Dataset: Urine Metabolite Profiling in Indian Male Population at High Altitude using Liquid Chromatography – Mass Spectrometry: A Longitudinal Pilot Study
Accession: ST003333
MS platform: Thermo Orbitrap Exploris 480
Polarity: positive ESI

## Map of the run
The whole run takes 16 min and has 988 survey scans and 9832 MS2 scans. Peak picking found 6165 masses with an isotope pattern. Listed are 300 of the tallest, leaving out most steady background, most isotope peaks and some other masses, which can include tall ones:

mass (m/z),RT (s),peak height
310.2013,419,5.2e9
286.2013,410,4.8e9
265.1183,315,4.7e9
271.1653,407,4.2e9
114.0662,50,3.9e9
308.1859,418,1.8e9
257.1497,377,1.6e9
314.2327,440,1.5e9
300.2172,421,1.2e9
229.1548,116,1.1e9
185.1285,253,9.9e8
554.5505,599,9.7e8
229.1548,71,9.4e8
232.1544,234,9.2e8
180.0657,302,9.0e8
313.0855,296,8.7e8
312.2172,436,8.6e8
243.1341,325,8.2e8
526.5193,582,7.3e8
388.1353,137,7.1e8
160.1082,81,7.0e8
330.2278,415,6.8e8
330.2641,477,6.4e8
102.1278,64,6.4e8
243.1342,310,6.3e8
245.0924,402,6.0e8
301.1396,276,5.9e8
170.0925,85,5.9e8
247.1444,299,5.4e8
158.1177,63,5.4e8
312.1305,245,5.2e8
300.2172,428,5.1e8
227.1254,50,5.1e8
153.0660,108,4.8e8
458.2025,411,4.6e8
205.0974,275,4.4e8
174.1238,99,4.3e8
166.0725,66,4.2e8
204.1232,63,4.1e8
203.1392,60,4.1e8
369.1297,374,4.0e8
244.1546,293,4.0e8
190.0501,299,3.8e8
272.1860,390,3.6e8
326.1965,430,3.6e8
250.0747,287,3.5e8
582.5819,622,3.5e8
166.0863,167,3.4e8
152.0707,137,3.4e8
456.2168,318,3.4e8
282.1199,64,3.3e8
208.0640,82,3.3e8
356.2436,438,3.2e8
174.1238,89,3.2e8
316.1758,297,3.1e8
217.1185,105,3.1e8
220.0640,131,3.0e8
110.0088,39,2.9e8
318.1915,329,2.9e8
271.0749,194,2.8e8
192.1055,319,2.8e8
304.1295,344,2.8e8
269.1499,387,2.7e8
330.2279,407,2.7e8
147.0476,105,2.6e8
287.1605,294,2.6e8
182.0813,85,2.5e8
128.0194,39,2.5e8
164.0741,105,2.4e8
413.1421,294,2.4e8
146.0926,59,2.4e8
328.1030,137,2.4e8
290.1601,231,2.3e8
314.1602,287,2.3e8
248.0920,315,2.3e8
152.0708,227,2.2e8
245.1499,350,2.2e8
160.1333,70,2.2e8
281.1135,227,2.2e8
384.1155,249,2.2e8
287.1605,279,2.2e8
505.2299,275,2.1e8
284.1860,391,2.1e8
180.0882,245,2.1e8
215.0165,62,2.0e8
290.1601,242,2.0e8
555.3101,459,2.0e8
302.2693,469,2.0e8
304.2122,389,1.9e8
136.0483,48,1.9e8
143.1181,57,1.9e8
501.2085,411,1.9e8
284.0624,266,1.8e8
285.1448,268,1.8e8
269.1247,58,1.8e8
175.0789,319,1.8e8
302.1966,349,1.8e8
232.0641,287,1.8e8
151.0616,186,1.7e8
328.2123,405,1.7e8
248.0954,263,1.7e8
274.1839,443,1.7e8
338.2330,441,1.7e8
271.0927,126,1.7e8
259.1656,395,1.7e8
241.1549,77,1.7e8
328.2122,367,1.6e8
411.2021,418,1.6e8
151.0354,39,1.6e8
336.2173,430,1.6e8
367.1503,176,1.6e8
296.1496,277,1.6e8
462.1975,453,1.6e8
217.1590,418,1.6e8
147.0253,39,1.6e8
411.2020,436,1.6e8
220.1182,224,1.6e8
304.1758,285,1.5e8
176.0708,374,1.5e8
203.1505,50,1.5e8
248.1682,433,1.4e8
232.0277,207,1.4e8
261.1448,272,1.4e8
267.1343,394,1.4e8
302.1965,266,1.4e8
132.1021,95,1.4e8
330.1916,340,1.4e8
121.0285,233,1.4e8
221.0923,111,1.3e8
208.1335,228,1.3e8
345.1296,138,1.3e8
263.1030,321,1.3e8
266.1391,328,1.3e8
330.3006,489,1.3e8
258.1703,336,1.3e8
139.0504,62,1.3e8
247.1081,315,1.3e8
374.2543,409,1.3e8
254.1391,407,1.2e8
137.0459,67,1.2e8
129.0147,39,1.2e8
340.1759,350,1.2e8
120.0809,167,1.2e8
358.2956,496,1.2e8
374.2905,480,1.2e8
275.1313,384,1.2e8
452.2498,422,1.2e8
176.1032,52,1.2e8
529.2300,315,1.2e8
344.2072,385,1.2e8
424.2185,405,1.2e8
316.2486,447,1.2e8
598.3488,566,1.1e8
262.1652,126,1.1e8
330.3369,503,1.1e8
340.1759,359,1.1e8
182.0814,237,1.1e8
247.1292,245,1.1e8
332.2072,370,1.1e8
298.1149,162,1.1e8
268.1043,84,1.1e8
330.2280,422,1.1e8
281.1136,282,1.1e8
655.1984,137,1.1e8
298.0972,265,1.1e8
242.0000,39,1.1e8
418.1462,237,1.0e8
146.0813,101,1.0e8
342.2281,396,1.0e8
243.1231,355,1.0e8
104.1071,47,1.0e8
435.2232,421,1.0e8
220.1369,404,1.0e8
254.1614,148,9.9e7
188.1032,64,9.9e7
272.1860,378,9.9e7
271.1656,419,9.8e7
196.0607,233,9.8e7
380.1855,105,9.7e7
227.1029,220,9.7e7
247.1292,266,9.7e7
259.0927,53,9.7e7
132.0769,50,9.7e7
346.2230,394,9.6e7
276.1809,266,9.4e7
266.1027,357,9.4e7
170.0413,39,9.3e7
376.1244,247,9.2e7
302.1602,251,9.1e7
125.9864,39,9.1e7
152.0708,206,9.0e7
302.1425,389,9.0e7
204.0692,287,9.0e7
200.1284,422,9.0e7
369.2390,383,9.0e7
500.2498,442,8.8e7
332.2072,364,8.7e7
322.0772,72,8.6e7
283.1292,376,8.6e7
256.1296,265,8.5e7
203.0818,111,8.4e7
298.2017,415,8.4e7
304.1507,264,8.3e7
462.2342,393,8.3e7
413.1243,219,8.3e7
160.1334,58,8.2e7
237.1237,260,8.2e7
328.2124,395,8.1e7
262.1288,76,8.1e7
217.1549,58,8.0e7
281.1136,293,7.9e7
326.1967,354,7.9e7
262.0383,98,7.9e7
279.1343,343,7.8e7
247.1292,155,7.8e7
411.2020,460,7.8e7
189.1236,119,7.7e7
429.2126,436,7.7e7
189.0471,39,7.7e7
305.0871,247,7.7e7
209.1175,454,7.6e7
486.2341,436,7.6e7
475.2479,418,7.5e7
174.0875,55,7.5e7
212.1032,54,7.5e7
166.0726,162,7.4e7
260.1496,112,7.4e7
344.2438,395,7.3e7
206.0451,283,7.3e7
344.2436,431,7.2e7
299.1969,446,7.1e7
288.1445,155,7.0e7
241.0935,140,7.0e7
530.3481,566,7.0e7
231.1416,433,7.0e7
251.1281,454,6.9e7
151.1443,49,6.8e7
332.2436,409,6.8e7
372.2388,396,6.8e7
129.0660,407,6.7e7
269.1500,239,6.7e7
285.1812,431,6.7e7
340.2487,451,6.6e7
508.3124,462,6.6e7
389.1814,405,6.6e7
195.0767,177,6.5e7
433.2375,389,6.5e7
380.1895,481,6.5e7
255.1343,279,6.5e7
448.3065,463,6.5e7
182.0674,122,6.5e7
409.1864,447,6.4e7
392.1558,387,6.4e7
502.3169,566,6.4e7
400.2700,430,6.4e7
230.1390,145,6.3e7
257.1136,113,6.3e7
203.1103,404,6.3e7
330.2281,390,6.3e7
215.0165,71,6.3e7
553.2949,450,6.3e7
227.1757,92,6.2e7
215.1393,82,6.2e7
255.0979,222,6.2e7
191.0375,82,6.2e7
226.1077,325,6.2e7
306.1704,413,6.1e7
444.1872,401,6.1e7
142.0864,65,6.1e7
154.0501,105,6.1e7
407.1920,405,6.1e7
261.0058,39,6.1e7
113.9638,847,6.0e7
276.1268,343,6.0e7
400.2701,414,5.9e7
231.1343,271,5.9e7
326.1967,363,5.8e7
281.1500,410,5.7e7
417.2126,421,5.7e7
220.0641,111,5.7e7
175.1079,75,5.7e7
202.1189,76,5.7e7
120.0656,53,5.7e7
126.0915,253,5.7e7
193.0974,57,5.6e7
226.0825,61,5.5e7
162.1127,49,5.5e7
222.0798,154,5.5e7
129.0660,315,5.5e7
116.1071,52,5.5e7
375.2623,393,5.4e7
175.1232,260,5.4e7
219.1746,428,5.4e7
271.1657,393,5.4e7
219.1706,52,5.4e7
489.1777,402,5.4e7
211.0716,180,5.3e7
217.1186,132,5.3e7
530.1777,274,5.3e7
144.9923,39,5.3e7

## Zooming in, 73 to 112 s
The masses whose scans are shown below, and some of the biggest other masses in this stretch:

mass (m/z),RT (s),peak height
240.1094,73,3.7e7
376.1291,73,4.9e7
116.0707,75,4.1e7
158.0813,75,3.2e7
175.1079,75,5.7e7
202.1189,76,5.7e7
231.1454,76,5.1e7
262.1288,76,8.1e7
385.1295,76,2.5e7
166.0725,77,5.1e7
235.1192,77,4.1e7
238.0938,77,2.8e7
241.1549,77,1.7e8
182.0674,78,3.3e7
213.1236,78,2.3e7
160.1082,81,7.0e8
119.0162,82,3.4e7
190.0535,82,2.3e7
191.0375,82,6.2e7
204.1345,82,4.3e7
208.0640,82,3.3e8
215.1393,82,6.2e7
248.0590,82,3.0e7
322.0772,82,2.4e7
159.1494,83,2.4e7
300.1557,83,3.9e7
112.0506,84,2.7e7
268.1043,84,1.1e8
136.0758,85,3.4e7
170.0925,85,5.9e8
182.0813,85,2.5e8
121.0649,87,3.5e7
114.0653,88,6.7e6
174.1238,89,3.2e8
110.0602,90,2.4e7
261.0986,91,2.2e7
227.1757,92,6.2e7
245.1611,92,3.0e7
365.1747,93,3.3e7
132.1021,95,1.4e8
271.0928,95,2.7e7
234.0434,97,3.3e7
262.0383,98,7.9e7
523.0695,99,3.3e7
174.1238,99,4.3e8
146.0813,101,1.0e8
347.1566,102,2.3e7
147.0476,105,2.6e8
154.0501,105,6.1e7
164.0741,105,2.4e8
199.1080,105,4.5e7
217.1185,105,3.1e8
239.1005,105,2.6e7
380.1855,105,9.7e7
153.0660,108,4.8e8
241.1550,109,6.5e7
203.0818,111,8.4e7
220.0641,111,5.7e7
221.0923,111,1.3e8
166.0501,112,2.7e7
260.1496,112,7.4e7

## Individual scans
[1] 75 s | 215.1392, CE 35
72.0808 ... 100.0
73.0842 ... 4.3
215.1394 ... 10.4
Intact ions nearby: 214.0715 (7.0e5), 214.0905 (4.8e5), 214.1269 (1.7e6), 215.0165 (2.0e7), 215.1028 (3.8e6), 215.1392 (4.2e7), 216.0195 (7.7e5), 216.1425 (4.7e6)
Likely formula C10H18N2O3 ([M+H]+, ion C10H19N2O3+). Estimated probability 0.99. Class: Carboxylic acids and derivatives.
Chance of each structure for C10H18N2O3 [M+H]+:
- CC(C(=O)N1CCCC1C(=O)O)N(C)C (0.12)
- not listed (0.88)
Peaks:
- 72.0808: C4H10N+
- 215.1394: C10H19N2O3+ (precursor)

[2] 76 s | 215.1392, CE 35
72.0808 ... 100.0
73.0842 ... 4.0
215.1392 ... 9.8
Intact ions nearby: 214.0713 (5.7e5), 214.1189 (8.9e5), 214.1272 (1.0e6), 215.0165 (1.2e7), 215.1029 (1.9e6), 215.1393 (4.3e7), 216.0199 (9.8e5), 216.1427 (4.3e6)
Likely formula C10H18N2O3 ([M+H]+, ion C10H19N2O3+). Estimated probability 0.97. Class: Carboxylic acids and derivatives.
Chance of each structure for C10H18N2O3 [M+H]+:
- CC(C(=O)N1CCCC1C(=O)O)N(C)C (0.16)
- Valylproline, CC(C)C(N)C(=O)N1CCCC1C(=O)O (0.04)
- not listed (0.80)
Peaks:
- 72.0808: C4H10N+
- 215.1392: C10H19N2O3+ (precursor)

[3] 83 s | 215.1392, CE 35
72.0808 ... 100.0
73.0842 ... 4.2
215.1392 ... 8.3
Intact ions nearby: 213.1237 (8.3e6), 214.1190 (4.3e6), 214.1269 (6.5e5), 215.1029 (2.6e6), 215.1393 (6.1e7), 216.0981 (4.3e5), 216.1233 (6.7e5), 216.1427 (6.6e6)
Likely formula C10H18N2O3 ([M+H]+, ion C10H19N2O3+). Estimated probability 0.97. Class: Carboxylic acids and derivatives.
Chance of each structure for C10H18N2O3 [M+H]+:
- CC(C(=O)N1CCCC1C(=O)O)N(C)C (0.16)
- Valylproline, CC(C)C(N)C(=O)N1CCCC1C(=O)O (0.04)
- not listed (0.80)
Peaks:
- 72.0808: C4H10N+
- 215.1392: C10H19N2O3+ (precursor)

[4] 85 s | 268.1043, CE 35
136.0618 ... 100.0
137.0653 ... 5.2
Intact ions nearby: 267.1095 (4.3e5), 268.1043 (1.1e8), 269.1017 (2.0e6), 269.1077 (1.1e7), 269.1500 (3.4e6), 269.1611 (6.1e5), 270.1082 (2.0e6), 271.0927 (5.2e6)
[M+H]+ of C10H13N5O4; a weak lead is Adenosine, Nc1ncnc2c1ncn2C1OC(CO)C(O)C1O or something close to it. Estimated probability 0.52.
Chance of each structure for C10H13N5O4 [M+H]+:
- Adenosine, Nc1ncnc2c1ncn2C1OC(CO)C(O)C1O (0.36)
- 2-(hydroxymethyl)-5-(2-imino-1H-purin-9-yl)oxolane-3,4-diol, N=c1nc2c(c[nH]1)ncn2C1OC(CO)C(O)C1O (0.05)
- not listed (0.59)
Peaks:
- 136.0618: C5H6N5+

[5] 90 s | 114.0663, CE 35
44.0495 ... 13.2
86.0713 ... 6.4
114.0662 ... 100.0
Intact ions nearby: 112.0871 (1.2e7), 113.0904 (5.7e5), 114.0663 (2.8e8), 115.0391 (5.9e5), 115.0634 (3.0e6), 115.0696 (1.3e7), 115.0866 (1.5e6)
Likely Creatinine, CN1CC(=O)NC1=N (C4H7N3O, [M+H]+). Estimated probability 0.85.
Chance of each structure for C4H7N3O [M+H]+:
- Creatinine, CN1CC(=O)NC1=N (0.85)
- not listed (0.15)
Peaks:
- 44.0495: C2H6N+ (C2H2N2O lost)
- 86.0713: C3H8N3+ (CO lost)
- 114.0662: C4H8N3O+ (precursor)

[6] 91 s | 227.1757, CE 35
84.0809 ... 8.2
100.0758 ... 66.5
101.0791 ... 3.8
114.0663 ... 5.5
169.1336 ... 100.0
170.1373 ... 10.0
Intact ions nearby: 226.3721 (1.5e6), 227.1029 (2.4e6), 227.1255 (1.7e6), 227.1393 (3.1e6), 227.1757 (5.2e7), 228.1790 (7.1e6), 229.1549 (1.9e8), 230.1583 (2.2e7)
Likely formula C12H22N2O2 ([M+H]+, ion C12H23N2O2+). Estimated probability 0.90.
Peaks:
- 84.0809: C5H10N+
- 100.0758: C5H10NO+
- 169.1336: C9H17N2O+ (C3H6O lost)

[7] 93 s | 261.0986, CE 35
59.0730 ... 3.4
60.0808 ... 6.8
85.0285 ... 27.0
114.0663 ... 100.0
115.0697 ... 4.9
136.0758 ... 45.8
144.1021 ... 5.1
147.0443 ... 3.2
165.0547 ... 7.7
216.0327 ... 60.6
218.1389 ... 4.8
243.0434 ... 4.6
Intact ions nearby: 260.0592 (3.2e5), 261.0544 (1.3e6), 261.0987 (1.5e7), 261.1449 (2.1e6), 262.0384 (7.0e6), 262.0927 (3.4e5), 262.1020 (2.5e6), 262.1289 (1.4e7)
Likely formula C12H12N4O3 ([M+H]+, ion C12H13N4O3+). A better scan would help confirm this. Estimated probability 0.73.
Chance of each structure for C12H12N4O3 [M+H]+:
- CN1C(N)=NC(=O)C1C1(O)C(=O)Nc2ccccc21 (0.26)
- not listed (0.74)
Peaks:
- 85.0285: C4H5O2+
- 114.0663: C4H8N3O+
- 136.0758: C8H10NO+
- 165.0547: C9H9O3+ (C3H4N4 lost)

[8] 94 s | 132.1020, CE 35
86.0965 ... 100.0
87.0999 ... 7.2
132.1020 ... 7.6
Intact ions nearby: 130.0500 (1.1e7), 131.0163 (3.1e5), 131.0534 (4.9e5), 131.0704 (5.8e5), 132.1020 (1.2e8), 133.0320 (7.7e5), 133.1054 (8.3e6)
[M+H]+ of C6H13NO2; a weak lead is Leucine, CC(C)CC(N)C(=O)O or something close to it. Estimated probability 0.56. Class: Carboxylic acids and derivatives.
Peaks:
- 86.0965: C5H12N+ (CH2O2 lost)
- 132.1020: C6H14NO2+ (precursor)

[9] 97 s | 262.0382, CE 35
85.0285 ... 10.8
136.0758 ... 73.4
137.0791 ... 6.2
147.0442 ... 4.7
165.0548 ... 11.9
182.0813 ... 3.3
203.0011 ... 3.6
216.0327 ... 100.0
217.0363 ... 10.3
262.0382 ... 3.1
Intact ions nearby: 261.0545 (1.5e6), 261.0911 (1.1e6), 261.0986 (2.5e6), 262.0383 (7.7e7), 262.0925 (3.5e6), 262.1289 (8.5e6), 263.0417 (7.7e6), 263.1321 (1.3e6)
Likely tyrosine O-sulfate, NC(Cc1ccc(OS(=O)(=O)O)cc1)C(=O)O (C9H11NO6S, [M+H]+). Estimated probability 0.75. Class: Carboxylic acids and derivatives.
Chance of each structure for C9H11NO6S [M+H]+:
- tyrosine O-sulfate, NC(Cc1ccc(OS(=O)(=O)O)cc1)C(=O)O (0.75)
- not listed (0.25)
Peaks:
- 85.0285: C4H5O2+
- 136.0758: C8H10NO+ tyrosine immonium
- 165.0548: C9H9O3+ (H3NO3S lost)
- 216.0327: C8H10NO4S+ (CH2O2 lost)
- 262.0382: C9H12NO6S+ (precursor)

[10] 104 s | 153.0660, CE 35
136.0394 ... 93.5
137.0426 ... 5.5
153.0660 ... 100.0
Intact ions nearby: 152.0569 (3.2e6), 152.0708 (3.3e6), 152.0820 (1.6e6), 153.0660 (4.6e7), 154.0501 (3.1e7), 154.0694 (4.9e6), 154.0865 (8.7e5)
Likely formula C7H8N2O2 ([M+H]+, ion C7H9N2O2+). Estimated probability 0.93.
Chance of each structure for C7H8N2O2 [M+H]+:
- N1-Methyl-4-pyridone-3-carboxamide, Cn1ccc(=O)c(C(N)=O)c1 (0.48)
- not listed (0.52)
Peaks:
- 136.0394: C7H6NO2+ (NH3 lost)
- 153.0660: C7H9N2O2+ (precursor)

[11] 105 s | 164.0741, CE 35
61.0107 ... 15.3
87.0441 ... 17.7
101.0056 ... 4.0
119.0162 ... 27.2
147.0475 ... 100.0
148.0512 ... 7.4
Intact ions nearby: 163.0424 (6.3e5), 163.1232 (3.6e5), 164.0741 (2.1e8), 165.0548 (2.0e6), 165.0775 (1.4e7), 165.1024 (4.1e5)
Ion formula C6H14NO2S+; adduct and structure open. Estimated probability 1.00. Class: Carboxylic acids and derivatives.
Peaks:
- 61.0107: C2H5S+
- 87.0441: C4H7O2+ (C2H7NS lost)
- 101.0056: C4H5OS+
- 119.0162: C4H7O2S+ (C2H7N lost)
- 147.0475: C6H11O2S+ (NH3 lost)

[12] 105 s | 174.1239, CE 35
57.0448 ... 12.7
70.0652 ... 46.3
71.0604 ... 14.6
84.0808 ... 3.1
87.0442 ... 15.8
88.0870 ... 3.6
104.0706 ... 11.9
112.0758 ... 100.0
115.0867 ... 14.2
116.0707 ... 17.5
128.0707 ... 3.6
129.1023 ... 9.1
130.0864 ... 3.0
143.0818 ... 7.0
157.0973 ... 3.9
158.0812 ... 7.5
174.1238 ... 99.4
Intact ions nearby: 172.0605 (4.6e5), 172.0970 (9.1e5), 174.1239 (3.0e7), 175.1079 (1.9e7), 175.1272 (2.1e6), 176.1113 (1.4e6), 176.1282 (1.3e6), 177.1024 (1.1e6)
Likely formula C7H15N3O2 ([M+H]+, ion C7H16N3O2+). Estimated probability 0.86. Class: Carboxylic acids and derivatives.
Chance of each structure for C7H15N3O2 [M+H]+:
- CN=C(NC)NCCCC(=O)O (in silico) (0.16)
- NIO, CC(=N)NCCCC(N)C(=O)O (0.05)
- not listed (0.79)
Peaks:
- 57.0448: C2H5N2+
- 70.0652: C4H8N+
- 71.0604: C3H7N2+
- 87.0442: C4H7O2+ (C3H9N3 lost)
- 104.0706: C4H10NO2+ (C3H6N2 lost)
- 112.0758: C6H10NO+ (CH6N2O lost)
- 115.0867: C5H11N2O+ (C2H5NO lost)
- 116.0707: C5H10NO2+ (C2H6N2 lost)
- 129.1023: C6H13N2O+ (CH3NO lost)
- 143.0818: C6H11N2O2+ (CH5N lost)
- 174.1238: C7H16N3O2+ (precursor)

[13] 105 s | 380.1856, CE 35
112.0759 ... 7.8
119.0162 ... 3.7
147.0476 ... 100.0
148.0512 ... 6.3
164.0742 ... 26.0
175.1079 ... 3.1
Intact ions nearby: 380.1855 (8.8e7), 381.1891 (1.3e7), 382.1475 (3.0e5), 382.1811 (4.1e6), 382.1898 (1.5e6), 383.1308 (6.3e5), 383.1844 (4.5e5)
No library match. Candidate ion formulas, none certain: C15H30N3O6S+ 0.90. The first would be C15H29N3O6S as [M+H]+. Assuming C15H30N3O6S+: assigned ions: 164.0742 C6H14NO2S+, 147.0476 C6H11O2S+, 112.0759 C6H10NO+.

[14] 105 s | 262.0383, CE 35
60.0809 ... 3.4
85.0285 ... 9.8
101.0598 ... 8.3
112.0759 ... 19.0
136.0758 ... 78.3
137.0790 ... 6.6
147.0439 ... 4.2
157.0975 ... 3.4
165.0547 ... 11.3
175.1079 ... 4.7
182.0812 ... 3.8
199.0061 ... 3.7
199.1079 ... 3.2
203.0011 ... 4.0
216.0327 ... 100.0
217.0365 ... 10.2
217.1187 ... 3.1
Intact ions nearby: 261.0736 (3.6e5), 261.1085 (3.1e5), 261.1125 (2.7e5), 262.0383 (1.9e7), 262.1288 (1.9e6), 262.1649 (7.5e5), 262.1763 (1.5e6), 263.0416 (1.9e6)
Ion formula C9H12NO6S+; adduct and structure open. Estimated probability 1.00. Class: Carboxylic acids and derivatives.
Peaks:
- 85.0285: C4H5O2+
- 101.0598: C5H9O2+
- 112.0759: C6H10NO+
- 136.0758: C8H10NO+
- 165.0547: C9H9O3+ (H3NO3S lost)
- 216.0327: C8H10NO4S+ (CH2O2 lost)

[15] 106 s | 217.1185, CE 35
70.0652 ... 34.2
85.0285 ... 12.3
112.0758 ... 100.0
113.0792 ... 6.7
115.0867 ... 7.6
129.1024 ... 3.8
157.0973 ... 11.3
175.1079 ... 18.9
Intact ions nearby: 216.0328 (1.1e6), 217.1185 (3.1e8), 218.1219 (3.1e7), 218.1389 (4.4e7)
C9H16N2O4, seen as [M+H]+. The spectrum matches 2,5-Bis(acetylamino)pentanoic acid, CC(=O)NCCCC(NC(C)=O)C(=O)O (MSI level 2). Compound class: Carboxylic acids and derivatives.
Peaks:
- 70.0652: C4H8N+
- 85.0285: C4H5O2+
- 112.0758: C6H10NO+
- 115.0867: C5H11N2O+
- 129.1024: C6H13N2O+ (C3H4O3 lost)
- 157.0973: C7H13N2O2+ (C2H4O2 lost)
- 175.1079: C7H15N2O3+ (C2H2O lost)

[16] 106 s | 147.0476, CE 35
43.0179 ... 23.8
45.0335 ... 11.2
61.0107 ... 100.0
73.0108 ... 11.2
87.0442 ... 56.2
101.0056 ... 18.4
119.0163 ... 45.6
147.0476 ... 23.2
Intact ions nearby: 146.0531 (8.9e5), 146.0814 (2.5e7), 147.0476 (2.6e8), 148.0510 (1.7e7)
Elutes with scan 11, whose fragments include this mass, so it may be a piece broken off in the ion source. Going by this scan only: Ion formula probably C6H11O2S+. Estimated probability 0.90.
Peaks:
- 43.0179: C2H3O+
- 45.0335: C2H5O+
- 61.0107: C2H5S+ (C4H6O2 lost)
- 73.0108: C3H5S+ (C3H6O2 lost)
- 87.0442: C4H7O2+ (C2H4S lost)
- 101.0056: C4H5OS+ (C2H6O lost)
- 119.0163: C4H7O2S+ (C2H4 lost)
- 147.0476: C6H11O2S+ (precursor)

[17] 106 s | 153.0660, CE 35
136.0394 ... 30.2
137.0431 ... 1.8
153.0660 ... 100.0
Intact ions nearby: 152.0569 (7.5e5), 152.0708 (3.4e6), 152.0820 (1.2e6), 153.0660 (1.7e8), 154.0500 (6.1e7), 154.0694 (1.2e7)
Likely formula C7H8N2O2 ([M+H]+, ion C7H9N2O2+). Estimated probability 0.94.
Peaks:
- 136.0394: C7H6NO2+ (NH3 lost)
- 153.0660: C7H9N2O2+ (precursor)

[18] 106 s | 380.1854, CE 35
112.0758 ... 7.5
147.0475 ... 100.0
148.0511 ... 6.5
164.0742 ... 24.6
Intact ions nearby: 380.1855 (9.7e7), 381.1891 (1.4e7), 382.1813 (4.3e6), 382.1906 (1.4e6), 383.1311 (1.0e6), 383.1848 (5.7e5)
Formula C15H29N3O6S ([M+H]+), rings plus double bonds: 3. No structure assigned.
Peaks:
- 112.0758: C6H10NO+
- 147.0475: C6H11O2S+
- 164.0742: C6H14NO2S+

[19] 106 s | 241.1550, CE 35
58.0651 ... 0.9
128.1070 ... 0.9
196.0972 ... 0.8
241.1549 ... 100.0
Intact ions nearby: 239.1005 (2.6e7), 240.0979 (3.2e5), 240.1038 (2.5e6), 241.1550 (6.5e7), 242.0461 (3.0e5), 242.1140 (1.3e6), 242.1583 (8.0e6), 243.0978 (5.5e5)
Ion formula C12H21N2O3+; adduct and structure open. Estimated probability 0.97.
Peaks:
- 58.0651: C3H8N+
- 128.1070: C7H14NO+
- 196.0972: C10H14NO3+ (C2H7N lost)
- 241.1549: C12H21N2O3+ (precursor)

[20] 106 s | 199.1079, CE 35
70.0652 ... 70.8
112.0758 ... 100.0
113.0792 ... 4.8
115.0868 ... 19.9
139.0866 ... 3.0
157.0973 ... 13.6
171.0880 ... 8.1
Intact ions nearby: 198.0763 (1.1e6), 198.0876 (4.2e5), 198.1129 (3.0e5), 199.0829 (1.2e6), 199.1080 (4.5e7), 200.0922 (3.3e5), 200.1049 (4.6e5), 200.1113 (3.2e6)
Likely formula C9H14N2O3 ([M+H]+, ion C9H15N2O3+). Estimated probability 0.83. Class: Carboxylic acids and derivatives.
Chance of each structure:
- N,1-diacetylpyrrolidine-2-carboxamide, CC(=O)NC(=O)C1CCCN1C(C)=O as [M+H]+ (0.12)
- 2,5-Bis(acetylamino)pentanoic acid, CC(=O)NCCCC(NC(C)=O)C(=O)O as [M+H-H2O]+ (0.08)
- not listed (0.80)
Peaks:
- 70.0652: C4H8N+
- 112.0758: C6H10NO+ (C3H5NO2 lost)
- 115.0868: C5H11N2O+ (C4H4O2 lost)
- 157.0973: C7H13N2O2+ (C2H2O lost)

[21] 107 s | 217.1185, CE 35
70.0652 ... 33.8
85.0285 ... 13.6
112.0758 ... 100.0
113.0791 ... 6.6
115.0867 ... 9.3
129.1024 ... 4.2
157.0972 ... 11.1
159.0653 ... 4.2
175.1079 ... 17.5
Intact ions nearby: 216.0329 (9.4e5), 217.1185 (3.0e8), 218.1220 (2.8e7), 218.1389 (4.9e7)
2,5-Bis(acetylamino)pentanoic acid, C9H16N2O4, [M+H]+, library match (level 2). SMILES CC(=O)NCCCC(NC(C)=O)C(=O)O. Compound class: Carboxylic acids and derivatives.
Peaks:
- 70.0652: C4H8N+
- 85.0285: C4H5O2+
- 112.0758: C6H10NO+
- 115.0867: C5H11N2O+
- 129.1024: C6H13N2O+ (C3H4O3 lost)
- 157.0972: C7H13N2O2+ (C2H4O2 lost)
- 159.0653: C7H11O4+ (C2H6N2 lost)
- 175.1079: C7H15N2O3+ (C2H2O lost)

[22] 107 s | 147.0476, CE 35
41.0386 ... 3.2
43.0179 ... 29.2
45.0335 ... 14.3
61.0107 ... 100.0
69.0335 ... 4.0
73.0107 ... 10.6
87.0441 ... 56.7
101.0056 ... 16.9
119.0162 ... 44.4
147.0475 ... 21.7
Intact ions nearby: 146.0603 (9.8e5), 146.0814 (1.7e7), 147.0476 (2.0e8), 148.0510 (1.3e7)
Elutes with scan 11, whose fragments include this mass, so it may be a piece formed before the scan. Going by this scan only: Ion formula probably C6H11O2S+. Estimated probability 0.90.
Peaks:
- 43.0179: C2H3O+
- 45.0335: C2H5O+
- 61.0107: C2H5S+ (C4H6O2 lost)
- 73.0107: C3H5S+ (C3H6O2 lost)
- 87.0441: C4H7O2+ (C2H4S lost)
- 101.0056: C4H5OS+ (C2H6O lost)
- 119.0162: C4H7O2S+ (C2H4 lost)
- 147.0475: C6H11O2S+ (precursor)

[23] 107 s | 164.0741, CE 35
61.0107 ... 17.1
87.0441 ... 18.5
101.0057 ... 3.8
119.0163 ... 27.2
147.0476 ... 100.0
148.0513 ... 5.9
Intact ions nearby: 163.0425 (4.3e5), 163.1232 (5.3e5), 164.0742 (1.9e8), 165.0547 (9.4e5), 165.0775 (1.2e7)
Ion formula C6H14NO2S+; adduct and structure open. Estimated probability 1.00. Class: Carboxylic acids and derivatives.
Peaks:
- 61.0107: C2H5S+
- 87.0441: C4H7O2+ (C2H7NS lost)
- 119.0163: C4H7O2S+ (C2H7N lost)
- 147.0476: C6H11O2S+ (NH3 lost)

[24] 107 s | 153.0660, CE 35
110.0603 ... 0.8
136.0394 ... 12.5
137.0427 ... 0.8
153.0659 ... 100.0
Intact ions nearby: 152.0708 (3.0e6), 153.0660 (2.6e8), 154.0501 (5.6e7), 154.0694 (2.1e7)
Likely formula C7H8N2O2 ([M+H]+, ion C7H9N2O2+). Estimated probability 0.94.
Peaks:
- 110.0603: C6H8NO+ (HNCO lost)
- 136.0394: C7H6NO2+ (NH3 lost)
- 153.0659: C7H9N2O2+ (precursor)

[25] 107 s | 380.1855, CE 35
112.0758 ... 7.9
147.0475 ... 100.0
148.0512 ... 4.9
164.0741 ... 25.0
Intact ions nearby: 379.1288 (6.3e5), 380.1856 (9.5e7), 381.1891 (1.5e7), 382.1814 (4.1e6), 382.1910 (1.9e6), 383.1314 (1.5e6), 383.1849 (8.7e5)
Ion C15H30N3O6S+; neutral C15H29N3O6S, RDBE 3; structure open.
Peaks:
- 112.0758: C6H10NO+
- 147.0475: C6H11O2S+
- 164.0741: C6H14NO2S+

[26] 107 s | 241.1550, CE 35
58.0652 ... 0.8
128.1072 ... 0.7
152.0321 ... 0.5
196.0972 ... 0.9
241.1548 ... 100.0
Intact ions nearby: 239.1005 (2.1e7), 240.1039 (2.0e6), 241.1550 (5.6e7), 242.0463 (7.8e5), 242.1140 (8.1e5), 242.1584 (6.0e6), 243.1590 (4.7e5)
Ion formula C12H21N2O3+; adduct and structure open. Estimated probability 0.97.
Peaks:
- 58.0652: C3H8N+
- 128.1072: C7H14NO+
- 196.0972: C10H14NO3+ (C2H7N lost)
- 241.1548: C12H21N2O3+ (precursor)

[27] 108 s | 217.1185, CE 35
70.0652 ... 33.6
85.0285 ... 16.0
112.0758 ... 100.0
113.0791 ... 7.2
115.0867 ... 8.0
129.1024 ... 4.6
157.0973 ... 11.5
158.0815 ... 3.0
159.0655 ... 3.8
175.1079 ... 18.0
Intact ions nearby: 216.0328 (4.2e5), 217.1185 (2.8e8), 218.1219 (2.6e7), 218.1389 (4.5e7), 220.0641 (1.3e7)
[M+H]+ of 2,5-Bis(acetylamino)pentanoic acid (C9H16N2O4); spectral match. CC(=O)NCCCC(NC(C)=O)C(=O)O. Compound class: Organic acids and derivatives / Carboxylic acids and derivatives.
Peaks:
- 70.0652: C4H8N+
- 85.0285: C4H5O2+
- 112.0758: C6H10NO+
- 115.0867: C5H11N2O+
- 129.1024: C6H13N2O+ (C3H4O3 lost)
- 157.0973: C7H13N2O2+ (C2H4O2 lost)
- 158.0815: C7H12NO3+ (C2H5NO lost)
- 159.0655: C7H11O4+ (C2H6N2 lost)
- 175.1079: C7H15N2O3+ (C2H2O lost)

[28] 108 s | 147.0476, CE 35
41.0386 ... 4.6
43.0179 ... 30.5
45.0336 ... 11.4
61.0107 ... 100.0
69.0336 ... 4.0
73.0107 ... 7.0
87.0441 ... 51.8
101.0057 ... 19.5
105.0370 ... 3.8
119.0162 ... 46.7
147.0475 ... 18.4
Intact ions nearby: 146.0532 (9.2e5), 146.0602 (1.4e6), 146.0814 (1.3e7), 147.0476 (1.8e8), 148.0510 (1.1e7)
Appears at about the same time as scan 11, whose fragments include this mass, so it may be a piece formed before the scan. Without that clue: Ion formula probably C6H11O2S+. Estimated probability 0.90.
Peaks:
- 41.0386: C3H5+
- 43.0179: C2H3O+
- 45.0336: C2H5O+
- 61.0107: C2H5S+ (C4H6O2 lost)
- 69.0336: C4H5O+ (C2H6OS lost)
- 73.0107: C3H5S+ (C3H6O2 lost)
- 87.0441: C4H7O2+ (C2H4S lost)
- 101.0057: C4H5OS+ (C2H6O lost)
- 119.0162: C4H7O2S+ (C2H4 lost)
- 147.0475: C6H11O2S+ (precursor)

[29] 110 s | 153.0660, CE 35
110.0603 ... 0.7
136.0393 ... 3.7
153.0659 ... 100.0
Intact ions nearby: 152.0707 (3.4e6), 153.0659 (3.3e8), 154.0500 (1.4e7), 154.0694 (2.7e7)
Likely formula C7H8N2O2 ([M+H]+, ion C7H9N2O2+). A better scan would help confirm this. Estimated probability 0.87.
Chance of each structure for C7H8N2O2 [M+H]+:
- N1-Methyl-4-pyridone-3-carboxamide, Cn1ccc(=O)c(C(N)=O)c1 (0.28)
- 1,5,6,7-tetrahydrocyclopenta[d]pyrimidine-2,4-dione, O=c1[nH]c2c(c(=O)[nH]1)CCC2 (0.03)
- not listed (0.69)
Peaks:
- 110.0603: C6H8NO+ (HNCO lost)
- 136.0393: C7H6NO2+ (NH3 lost)
- 153.0659: C7H9N2O2+ (precursor)

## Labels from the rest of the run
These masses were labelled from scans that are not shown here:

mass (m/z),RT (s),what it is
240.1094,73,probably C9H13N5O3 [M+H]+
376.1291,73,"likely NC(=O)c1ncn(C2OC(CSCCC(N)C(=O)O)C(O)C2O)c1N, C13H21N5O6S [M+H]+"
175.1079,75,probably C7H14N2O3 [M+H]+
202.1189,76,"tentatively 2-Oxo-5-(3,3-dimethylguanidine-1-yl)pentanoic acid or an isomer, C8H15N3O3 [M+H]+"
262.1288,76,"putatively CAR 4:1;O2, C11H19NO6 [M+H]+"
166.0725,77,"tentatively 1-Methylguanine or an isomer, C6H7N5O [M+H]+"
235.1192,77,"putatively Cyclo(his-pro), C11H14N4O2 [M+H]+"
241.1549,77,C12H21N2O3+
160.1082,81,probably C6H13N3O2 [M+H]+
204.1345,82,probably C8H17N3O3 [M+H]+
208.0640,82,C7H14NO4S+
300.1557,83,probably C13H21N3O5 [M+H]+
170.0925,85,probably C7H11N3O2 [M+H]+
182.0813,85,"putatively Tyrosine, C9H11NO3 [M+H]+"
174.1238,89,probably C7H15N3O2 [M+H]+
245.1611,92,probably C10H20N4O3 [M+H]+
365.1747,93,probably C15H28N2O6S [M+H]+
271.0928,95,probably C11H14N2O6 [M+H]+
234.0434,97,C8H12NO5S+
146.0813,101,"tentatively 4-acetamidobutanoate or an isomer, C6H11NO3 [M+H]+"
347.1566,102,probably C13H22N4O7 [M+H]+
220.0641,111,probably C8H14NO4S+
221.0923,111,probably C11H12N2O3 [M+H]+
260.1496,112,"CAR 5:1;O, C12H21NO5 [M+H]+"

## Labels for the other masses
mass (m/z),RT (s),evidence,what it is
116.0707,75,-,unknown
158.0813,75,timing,probably [M+H-NH3]+ of the molecule that gives 175.1079 (C7H14N2O3)
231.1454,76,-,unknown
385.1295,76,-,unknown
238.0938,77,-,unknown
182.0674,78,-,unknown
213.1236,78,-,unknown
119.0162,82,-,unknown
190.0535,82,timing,probably [M+H-H2O]+ of the molecule that gives 208.0640 (C7H13NO4S)
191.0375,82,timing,probably [M+H-NH3]+ of the molecule that gives 208.0640 (C7H13NO4S)
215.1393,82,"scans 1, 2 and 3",probably C10H18N2O3 [M+H]+
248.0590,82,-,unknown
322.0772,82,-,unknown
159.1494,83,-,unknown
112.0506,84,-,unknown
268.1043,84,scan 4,"tentatively Adenosine or an isomer, C10H13N5O4 [M+H]+"
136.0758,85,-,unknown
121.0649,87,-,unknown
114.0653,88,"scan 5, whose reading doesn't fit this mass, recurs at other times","unknown (perhaps background, or a peak's tail)"
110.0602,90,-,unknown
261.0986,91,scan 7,probably C12H12N4O3 [M+H]+
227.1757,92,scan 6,probably C12H22N2O2 [M+H]+
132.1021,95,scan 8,"tentatively Leucine or an isomer, C6H13NO2 [M+H]+"
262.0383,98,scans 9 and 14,"likely tyrosine O-sulfate, C9H11NO6S [M+H]+"
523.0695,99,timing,probably [2M+H]+ of the molecule that gives 262.0383 (likely tyrosine O-sulfate)
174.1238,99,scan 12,probably C7H15N3O2 [M+H]+
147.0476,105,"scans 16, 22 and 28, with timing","C6H11O2S+, probably an in-source fragment of the molecule that gives 164.0741 (C6H14NO2S+)"
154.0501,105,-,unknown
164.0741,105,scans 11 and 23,C6H14NO2S+
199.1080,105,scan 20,probably C9H14N2O3 [M+H]+
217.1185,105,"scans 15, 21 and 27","putatively 2,5-Bis(acetylamino)pentanoic acid, C9H16N2O4 [M+H]+"
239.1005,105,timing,"probably [M+Na]+ of the molecule that gives 217.1185 (putatively 2,5-Bis(acetylamino)pentanoic acid)"
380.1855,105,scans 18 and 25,probably C15H29N3O6S [M+H]+
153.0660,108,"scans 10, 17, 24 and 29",probably C7H8N2O2 [M+H]+
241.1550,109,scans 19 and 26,C12H21N2O3+
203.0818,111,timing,probably [M+H-H2O]+ of the molecule that gives 221.0923 (C11H12N2O3)
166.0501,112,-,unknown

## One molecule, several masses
- At 75 s, 2 masses probably come from one molecule, C7H14N2O3: 175.1079 [M+H]+ and 158.0813 [M+H-NH3]+.
- At 82 s, 3 masses probably come from one molecule, C7H13NO4S: 208.0640 [M+H]+, 190.0535 [M+H-H2O]+ and 191.0375 [M+H-NH3]+.
- At 98 s, 2 masses probably come from one molecule, likely tyrosine O-sulfate (C9H11NO6S): 262.0383 [M+H]+ and 523.0695 [2M+H]+.
- At 105 s, 2 masses probably come from one molecule, putatively 2,5-Bis(acetylamino)pentanoic acid (C9H16N2O4): 217.1185 [M+H]+ and 239.1005 [M+Na]+.
- At 111 s, 2 masses probably come from one molecule, C11H12N2O3: 221.0923 [M+H]+ and 203.0818 [M+H-H2O]+.